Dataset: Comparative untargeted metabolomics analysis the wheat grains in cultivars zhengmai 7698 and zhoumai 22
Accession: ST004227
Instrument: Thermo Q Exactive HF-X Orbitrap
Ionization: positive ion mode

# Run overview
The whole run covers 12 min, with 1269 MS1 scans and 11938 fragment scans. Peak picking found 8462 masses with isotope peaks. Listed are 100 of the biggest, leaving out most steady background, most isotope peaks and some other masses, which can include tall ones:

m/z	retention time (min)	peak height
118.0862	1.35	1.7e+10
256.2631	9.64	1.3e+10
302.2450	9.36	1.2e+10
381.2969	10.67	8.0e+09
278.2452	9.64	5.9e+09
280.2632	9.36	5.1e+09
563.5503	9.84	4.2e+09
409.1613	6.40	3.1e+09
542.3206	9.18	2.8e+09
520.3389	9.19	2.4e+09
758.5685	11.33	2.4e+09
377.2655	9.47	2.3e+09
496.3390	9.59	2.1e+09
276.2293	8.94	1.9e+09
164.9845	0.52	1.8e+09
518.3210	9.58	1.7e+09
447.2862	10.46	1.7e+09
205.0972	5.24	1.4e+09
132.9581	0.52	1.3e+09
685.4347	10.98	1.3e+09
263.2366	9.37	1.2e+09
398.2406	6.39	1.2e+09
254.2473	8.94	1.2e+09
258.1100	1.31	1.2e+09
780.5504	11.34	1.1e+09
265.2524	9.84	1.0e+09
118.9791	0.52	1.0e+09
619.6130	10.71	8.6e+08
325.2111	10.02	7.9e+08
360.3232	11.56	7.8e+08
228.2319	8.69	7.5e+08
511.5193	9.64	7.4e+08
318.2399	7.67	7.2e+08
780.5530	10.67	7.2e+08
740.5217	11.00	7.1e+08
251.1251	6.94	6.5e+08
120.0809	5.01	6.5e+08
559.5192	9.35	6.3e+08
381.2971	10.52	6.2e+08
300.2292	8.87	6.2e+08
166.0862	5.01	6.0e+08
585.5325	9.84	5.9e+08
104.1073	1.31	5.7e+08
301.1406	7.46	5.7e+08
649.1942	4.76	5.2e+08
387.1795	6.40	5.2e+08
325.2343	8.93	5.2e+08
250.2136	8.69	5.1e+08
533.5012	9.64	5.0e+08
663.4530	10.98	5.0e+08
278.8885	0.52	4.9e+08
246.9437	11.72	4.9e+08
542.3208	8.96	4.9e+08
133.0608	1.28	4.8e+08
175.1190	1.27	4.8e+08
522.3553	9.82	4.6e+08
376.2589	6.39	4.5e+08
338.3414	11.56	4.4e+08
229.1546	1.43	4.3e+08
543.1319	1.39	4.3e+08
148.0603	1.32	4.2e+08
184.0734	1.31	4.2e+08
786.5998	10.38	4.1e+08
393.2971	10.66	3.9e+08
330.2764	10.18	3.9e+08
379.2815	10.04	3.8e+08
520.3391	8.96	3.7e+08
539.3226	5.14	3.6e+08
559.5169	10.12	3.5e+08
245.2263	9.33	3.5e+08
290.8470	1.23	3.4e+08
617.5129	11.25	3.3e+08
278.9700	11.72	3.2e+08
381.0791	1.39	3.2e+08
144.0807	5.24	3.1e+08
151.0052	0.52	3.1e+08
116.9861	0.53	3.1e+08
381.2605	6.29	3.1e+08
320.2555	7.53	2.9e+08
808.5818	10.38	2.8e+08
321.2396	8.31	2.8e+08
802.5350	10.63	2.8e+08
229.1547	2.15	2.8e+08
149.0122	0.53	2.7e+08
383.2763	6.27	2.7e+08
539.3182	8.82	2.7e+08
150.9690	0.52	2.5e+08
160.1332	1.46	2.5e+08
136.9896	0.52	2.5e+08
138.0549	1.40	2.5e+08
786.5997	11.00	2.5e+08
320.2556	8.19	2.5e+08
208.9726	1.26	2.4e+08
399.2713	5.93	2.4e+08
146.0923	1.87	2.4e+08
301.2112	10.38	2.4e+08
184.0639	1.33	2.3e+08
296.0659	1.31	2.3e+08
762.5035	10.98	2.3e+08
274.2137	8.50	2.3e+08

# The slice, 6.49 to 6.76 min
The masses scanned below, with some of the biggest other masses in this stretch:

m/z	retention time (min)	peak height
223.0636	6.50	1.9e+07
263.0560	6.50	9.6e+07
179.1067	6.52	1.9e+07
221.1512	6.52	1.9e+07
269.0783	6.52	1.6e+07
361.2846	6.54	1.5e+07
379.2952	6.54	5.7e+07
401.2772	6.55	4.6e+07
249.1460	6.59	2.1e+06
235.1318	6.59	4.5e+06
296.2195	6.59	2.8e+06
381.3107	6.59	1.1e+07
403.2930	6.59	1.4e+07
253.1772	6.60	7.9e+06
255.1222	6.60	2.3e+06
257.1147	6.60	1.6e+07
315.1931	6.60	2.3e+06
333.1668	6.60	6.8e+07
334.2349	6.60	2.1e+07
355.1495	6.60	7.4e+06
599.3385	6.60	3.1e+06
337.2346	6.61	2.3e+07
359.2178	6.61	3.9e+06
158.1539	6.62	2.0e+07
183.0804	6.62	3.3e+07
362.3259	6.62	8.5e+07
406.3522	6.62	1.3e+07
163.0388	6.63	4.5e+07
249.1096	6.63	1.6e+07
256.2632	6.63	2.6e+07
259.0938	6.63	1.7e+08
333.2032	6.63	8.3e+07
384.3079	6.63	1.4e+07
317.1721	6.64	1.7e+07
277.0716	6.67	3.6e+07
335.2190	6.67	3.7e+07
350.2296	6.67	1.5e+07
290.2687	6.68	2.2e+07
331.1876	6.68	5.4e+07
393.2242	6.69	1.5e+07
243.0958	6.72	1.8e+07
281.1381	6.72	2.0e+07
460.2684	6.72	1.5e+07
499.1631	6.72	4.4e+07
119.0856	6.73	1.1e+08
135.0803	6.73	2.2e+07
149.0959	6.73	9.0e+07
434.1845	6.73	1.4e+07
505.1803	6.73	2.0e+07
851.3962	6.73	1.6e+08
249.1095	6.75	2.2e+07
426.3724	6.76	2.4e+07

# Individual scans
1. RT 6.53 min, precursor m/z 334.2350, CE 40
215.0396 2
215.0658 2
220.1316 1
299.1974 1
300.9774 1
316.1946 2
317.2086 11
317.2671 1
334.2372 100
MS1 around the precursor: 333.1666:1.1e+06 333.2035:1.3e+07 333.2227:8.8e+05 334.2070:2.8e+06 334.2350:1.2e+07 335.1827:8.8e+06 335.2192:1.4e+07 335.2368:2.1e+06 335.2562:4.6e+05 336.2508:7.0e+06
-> Candidate ion formulas, none certain: C18H33NNaO3+, score 0.16. Neutral losses: NH3 to 317.2086.

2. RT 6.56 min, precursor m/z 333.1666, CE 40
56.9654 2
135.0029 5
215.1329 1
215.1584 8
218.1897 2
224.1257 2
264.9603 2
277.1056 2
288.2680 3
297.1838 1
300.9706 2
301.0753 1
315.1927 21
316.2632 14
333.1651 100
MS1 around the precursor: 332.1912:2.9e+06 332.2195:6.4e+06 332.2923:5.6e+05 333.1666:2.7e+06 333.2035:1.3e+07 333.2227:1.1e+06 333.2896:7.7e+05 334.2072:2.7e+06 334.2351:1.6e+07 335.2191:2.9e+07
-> The ion is C17H26NaO5+. Another ion of the same compound would help confirm this. The spectrum may be mixed.

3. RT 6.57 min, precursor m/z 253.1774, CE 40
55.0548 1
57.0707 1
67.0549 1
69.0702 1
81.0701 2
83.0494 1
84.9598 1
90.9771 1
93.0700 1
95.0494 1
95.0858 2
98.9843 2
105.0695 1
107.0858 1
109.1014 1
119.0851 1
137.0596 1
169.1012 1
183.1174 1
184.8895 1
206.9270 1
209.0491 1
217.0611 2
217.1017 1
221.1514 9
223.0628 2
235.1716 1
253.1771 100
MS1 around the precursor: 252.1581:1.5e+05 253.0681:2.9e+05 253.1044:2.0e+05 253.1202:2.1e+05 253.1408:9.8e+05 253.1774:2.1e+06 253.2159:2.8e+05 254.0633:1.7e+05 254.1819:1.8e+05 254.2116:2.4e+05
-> Neutral losses: CH4O to 221.1514. Small ions: 119.0851 C9H11+, 69.0702 C5H9+, 57.0707 C4H9+, 55.0548 C4H7+.

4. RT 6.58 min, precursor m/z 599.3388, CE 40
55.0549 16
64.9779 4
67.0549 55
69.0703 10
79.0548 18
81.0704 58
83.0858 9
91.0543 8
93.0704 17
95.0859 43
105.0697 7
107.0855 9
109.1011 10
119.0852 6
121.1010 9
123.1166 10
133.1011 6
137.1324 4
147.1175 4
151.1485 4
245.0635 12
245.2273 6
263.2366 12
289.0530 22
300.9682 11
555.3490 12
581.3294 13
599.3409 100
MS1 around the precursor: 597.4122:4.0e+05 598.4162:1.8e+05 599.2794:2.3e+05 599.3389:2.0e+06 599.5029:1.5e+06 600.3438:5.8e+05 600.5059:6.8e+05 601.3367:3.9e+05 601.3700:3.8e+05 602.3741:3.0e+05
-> Candidate ion formulas, none certain: C26H51N2O13+, score 0.33; C35H51O6S+, score 0.09. Neutral losses: H2O to 581.3294, CO2 to 555.3490. Small ions: 95.0859 C7H11+, 93.0704 C7H9+, 81.0704 C6H9+, 79.0548 C6H7+, 67.0549 C5H7+.

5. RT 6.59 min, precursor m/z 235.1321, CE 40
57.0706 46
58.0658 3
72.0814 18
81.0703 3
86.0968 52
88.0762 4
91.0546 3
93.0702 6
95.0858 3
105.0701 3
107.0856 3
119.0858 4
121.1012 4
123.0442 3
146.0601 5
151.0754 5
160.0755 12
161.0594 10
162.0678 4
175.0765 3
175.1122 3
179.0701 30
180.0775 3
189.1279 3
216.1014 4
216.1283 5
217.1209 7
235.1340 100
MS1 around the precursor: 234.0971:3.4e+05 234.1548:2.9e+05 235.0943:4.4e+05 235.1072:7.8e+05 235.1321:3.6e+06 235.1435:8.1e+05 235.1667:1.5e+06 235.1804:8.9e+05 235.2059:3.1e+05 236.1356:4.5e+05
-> Neutral losses: C4H8 to 179.0701. Small ions: 93.0702 C7H9+, 88.0762 C4H10NO+, 86.0968 C5H12N+, 72.0814 C4H10N+, 57.0706 C4H9+. The spectrum may be mixed.

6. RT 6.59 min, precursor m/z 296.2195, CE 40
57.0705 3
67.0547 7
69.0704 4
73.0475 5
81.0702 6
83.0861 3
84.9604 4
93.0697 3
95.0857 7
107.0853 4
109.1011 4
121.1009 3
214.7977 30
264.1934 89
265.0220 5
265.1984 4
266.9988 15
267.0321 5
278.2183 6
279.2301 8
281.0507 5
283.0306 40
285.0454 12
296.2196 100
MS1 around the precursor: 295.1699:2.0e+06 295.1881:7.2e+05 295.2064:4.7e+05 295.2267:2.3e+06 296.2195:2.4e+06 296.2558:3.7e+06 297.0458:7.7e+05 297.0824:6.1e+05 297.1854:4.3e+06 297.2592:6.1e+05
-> Neutral losses: CH4O to 264.1934. Small ions: 95.0857 C7H11+, 81.0702 C6H9+, 67.0547 C5H7+. The spectrum may be mixed.

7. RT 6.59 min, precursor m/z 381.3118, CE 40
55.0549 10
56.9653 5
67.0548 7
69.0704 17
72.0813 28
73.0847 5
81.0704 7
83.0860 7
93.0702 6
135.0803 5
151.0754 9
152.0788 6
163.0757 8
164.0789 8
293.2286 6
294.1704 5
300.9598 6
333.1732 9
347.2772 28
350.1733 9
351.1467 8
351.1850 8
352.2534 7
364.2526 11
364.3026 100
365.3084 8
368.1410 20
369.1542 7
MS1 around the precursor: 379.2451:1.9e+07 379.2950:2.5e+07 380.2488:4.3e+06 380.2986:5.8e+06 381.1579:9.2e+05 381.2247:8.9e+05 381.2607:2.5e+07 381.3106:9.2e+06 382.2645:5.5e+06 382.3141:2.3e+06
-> Tentative composition C22H41N2O3+. Another ion of the same compound would help confirm this. Much of the strong signal is not assigned to this ion. The spectrum may be mixed.

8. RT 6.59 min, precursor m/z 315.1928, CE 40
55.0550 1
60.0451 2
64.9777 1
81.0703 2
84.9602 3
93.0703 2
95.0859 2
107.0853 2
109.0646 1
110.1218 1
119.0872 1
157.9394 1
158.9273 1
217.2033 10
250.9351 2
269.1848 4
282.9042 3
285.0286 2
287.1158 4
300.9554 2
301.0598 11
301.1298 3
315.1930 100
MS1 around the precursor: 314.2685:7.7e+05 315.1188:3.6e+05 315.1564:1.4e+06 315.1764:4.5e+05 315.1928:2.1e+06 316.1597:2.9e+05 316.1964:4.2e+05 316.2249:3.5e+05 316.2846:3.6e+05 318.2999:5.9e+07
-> The ion is C18H28NaO3+. Another ion of the same compound would help confirm this. The spectrum may be mixed.

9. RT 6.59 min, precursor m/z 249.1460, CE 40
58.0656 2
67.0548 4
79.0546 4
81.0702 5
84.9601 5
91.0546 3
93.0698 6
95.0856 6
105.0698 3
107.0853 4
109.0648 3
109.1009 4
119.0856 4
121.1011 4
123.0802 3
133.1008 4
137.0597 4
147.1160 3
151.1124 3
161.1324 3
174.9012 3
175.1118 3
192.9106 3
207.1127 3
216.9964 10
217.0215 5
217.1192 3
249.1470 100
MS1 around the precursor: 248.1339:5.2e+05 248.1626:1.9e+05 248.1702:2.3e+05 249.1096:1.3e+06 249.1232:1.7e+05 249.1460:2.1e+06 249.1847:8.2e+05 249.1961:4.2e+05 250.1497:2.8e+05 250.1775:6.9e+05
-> Small ions: 121.1011 C9H13+, 107.0853 C8H11+, 95.0856 C7H11+, 93.0698 C7H9+, 81.0702 C6H9+. The spectrum may be mixed.

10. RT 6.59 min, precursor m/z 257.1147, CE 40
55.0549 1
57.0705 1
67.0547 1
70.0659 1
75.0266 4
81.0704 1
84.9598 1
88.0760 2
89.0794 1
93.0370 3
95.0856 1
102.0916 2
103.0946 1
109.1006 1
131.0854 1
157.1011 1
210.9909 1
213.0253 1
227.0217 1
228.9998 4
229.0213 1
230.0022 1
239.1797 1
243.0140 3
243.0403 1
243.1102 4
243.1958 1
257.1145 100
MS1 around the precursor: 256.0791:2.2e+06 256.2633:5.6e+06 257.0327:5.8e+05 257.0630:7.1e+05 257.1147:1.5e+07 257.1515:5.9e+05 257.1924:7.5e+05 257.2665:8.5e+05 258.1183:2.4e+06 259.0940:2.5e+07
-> Small ions: 102.0916 C5H12NO+, 95.0856 C7H11+, 88.0760 C4H10NO+, 70.0659 C4H8N+, 57.0705 C4H9+.

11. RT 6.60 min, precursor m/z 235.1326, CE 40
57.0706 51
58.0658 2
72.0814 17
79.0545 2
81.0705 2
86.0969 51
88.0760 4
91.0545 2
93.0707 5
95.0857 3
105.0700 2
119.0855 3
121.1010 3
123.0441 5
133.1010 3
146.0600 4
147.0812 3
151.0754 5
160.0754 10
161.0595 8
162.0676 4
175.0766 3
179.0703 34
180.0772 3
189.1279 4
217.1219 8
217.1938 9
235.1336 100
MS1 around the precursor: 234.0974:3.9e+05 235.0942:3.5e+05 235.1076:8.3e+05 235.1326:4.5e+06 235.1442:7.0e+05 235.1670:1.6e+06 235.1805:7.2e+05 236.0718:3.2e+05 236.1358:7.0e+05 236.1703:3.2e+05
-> Neutral losses: H2O to 217.1219, C4H8 to 179.0703. Small ions: 93.0707 C7H9+, 88.0760 C4H10NO+, 86.0969 C5H12N+, 72.0814 C4H10N+, 57.0706 C4H9+.

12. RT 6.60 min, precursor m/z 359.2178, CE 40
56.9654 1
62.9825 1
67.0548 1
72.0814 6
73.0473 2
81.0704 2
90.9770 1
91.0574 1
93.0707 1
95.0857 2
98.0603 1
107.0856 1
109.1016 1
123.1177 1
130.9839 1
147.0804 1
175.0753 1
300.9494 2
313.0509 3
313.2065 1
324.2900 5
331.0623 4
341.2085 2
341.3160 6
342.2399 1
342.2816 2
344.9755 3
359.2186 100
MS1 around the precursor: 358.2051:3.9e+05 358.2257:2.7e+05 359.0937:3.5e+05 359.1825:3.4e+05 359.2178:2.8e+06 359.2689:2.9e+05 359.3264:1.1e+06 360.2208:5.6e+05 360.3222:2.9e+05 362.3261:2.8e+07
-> Neutral losses: H2O to 341.2085. Small ions: 109.1016 C8H13+, 107.0856 C8H11+, 95.0857 C7H11+, 81.0704 C6H9+, 72.0814 C4H10N+.

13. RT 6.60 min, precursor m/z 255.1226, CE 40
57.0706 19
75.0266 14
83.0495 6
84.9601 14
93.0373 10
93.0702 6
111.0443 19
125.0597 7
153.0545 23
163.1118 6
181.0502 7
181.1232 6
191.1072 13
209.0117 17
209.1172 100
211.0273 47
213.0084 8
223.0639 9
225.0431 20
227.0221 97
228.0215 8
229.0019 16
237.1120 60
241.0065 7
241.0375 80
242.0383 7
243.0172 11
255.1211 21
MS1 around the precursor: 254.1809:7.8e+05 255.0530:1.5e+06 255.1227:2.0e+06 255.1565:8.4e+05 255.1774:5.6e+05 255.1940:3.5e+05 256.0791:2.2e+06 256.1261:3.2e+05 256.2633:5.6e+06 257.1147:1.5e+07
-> Tentative composition C13H19O5+. Much of the strong signal is not assigned to this ion. The spectrum may be mixed.

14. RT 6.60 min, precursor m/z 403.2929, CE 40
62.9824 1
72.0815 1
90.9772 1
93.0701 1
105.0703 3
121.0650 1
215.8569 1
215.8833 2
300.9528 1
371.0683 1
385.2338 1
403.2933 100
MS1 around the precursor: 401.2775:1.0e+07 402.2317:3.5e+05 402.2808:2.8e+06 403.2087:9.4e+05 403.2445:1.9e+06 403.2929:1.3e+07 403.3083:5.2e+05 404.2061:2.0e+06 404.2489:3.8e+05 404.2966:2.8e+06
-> Small ions: 105.0703 C8H9+, 93.0701 C7H9+, 72.0815 C4H10N+.

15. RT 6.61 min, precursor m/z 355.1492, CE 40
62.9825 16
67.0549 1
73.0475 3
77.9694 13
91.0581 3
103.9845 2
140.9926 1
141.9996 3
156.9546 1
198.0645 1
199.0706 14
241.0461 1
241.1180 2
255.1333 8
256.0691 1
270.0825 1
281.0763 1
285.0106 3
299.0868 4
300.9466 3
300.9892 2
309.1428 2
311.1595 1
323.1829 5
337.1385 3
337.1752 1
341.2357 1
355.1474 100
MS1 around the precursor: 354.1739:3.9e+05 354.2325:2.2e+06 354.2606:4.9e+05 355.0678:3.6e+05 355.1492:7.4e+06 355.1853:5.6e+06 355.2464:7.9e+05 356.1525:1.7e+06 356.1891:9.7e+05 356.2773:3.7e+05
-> Neutral losses: H2O to 337.1385, C4H8 to 299.0868. Small ions: 67.0549 C5H7+.

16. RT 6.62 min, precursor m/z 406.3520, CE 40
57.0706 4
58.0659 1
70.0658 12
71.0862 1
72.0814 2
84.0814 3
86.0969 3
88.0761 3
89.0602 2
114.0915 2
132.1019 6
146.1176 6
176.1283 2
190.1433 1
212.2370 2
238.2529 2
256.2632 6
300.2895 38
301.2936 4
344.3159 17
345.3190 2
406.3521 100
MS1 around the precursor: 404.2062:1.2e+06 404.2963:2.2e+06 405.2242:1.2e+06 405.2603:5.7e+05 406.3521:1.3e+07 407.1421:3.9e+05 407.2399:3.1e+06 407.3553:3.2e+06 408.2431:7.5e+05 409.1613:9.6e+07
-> Tentatively CCCCCCCCCCCCN(CCOCCO)CCOCCOCCO or a related isomer (C22H47NO5, [M+H]+). Confidence 0.70.

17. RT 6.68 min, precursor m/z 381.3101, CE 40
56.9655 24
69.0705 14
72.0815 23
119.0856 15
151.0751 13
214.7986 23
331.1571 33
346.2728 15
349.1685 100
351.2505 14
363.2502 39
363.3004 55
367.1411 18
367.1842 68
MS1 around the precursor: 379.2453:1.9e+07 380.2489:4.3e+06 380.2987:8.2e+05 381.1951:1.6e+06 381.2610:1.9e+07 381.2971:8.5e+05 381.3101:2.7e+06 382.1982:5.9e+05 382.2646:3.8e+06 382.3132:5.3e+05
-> Tentative composition C20H42N2NaO3+. Another ion of the same compound would help confirm this. The spectrum may be mixed.

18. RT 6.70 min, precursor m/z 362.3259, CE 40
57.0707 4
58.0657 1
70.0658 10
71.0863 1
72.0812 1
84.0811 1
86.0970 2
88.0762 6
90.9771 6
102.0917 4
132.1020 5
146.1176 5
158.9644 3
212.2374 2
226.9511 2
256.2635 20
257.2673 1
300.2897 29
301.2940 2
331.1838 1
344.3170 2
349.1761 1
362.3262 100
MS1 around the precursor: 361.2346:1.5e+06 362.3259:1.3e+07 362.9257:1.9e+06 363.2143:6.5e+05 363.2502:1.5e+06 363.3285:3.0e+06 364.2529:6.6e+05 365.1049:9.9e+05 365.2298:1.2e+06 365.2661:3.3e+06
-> The ion is C20H44NO4+. Confidence 1.00. Likely class: Organonitrogen compounds.

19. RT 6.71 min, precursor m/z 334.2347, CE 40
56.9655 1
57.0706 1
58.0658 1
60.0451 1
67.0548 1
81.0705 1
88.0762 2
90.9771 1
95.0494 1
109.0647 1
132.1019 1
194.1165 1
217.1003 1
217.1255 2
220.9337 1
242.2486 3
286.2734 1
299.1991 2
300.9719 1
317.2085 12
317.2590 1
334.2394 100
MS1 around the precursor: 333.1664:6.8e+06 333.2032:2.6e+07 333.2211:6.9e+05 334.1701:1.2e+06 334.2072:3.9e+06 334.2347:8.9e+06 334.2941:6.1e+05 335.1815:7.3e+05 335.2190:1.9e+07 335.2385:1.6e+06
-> Candidate ion formulas, none certain: C18H33NNaO3+, score 0.27; C15H32N3O5+, score 0.09. Neutral losses: NH3 to 317.2085, H2O + NH3 to 299.1991. Small ions: 95.0494 C6H7O+, 88.0762 C4H10NO+, 81.0705 C6H9+, 60.0451 C2H6NO+, 58.0658 C3H8N+.

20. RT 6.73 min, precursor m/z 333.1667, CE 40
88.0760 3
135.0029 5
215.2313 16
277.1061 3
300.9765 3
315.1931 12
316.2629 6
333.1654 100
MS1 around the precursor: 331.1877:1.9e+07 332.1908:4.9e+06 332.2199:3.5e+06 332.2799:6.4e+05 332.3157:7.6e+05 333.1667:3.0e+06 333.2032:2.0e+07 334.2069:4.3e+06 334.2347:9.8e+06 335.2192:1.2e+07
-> Tentative composition C17H26NaO5+. Another ion of the same compound would help confirm this. The spectrum may be mixed.

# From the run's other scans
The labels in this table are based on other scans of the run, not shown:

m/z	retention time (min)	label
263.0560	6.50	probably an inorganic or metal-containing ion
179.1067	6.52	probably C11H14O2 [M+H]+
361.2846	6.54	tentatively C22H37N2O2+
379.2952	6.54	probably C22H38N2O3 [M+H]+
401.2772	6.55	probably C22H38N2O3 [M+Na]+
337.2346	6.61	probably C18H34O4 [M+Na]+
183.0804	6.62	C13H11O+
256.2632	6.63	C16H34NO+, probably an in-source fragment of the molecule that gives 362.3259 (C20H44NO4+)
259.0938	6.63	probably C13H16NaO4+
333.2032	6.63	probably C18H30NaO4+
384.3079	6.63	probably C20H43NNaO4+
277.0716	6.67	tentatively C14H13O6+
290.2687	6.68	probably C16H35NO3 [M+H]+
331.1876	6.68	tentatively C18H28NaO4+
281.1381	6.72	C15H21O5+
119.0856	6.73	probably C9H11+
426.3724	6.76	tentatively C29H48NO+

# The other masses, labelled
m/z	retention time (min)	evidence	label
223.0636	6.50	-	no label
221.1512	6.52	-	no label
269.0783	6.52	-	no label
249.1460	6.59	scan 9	no label
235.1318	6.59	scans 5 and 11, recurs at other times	no label (perhaps background, or a peak's tail)
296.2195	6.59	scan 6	no label
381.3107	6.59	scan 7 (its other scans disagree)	tentatively C22H41N2O3+ (the spectrum may be mixed)
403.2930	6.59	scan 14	no label
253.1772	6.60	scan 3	no label
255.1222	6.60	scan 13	tentatively C13H19O5+ (the spectrum may be mixed)
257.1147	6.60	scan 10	no label
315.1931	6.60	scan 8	probably C18H28NaO3+ (the spectrum may be mixed)
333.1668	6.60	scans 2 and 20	probably C17H26NaO5+ (the spectrum may be mixed)
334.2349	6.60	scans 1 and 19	no label
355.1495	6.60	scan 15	no label
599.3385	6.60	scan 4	no label
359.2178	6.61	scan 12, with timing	probably [M+2Na-H]+ of the molecule that gives 337.2346 (C18H34O4)
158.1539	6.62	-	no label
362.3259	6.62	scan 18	C20H44NO4+
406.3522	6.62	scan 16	tentatively CCCCCCCCCCCCN(CCOCCO)CCOCCOCCO or an isomer, C22H47NO5 [M+H]+, usually a lab contaminant
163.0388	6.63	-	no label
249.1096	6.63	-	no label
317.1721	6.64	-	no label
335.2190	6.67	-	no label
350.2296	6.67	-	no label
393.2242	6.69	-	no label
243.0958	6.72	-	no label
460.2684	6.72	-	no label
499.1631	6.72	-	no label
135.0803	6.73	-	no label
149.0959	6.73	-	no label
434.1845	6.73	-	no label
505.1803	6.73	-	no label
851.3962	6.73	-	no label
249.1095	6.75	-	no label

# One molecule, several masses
- At 6.61 min, 2 masses probably come from one molecule, C18H34O4: 337.2346 [M+Na]+ and 359.2178 [M+2Na-H]+.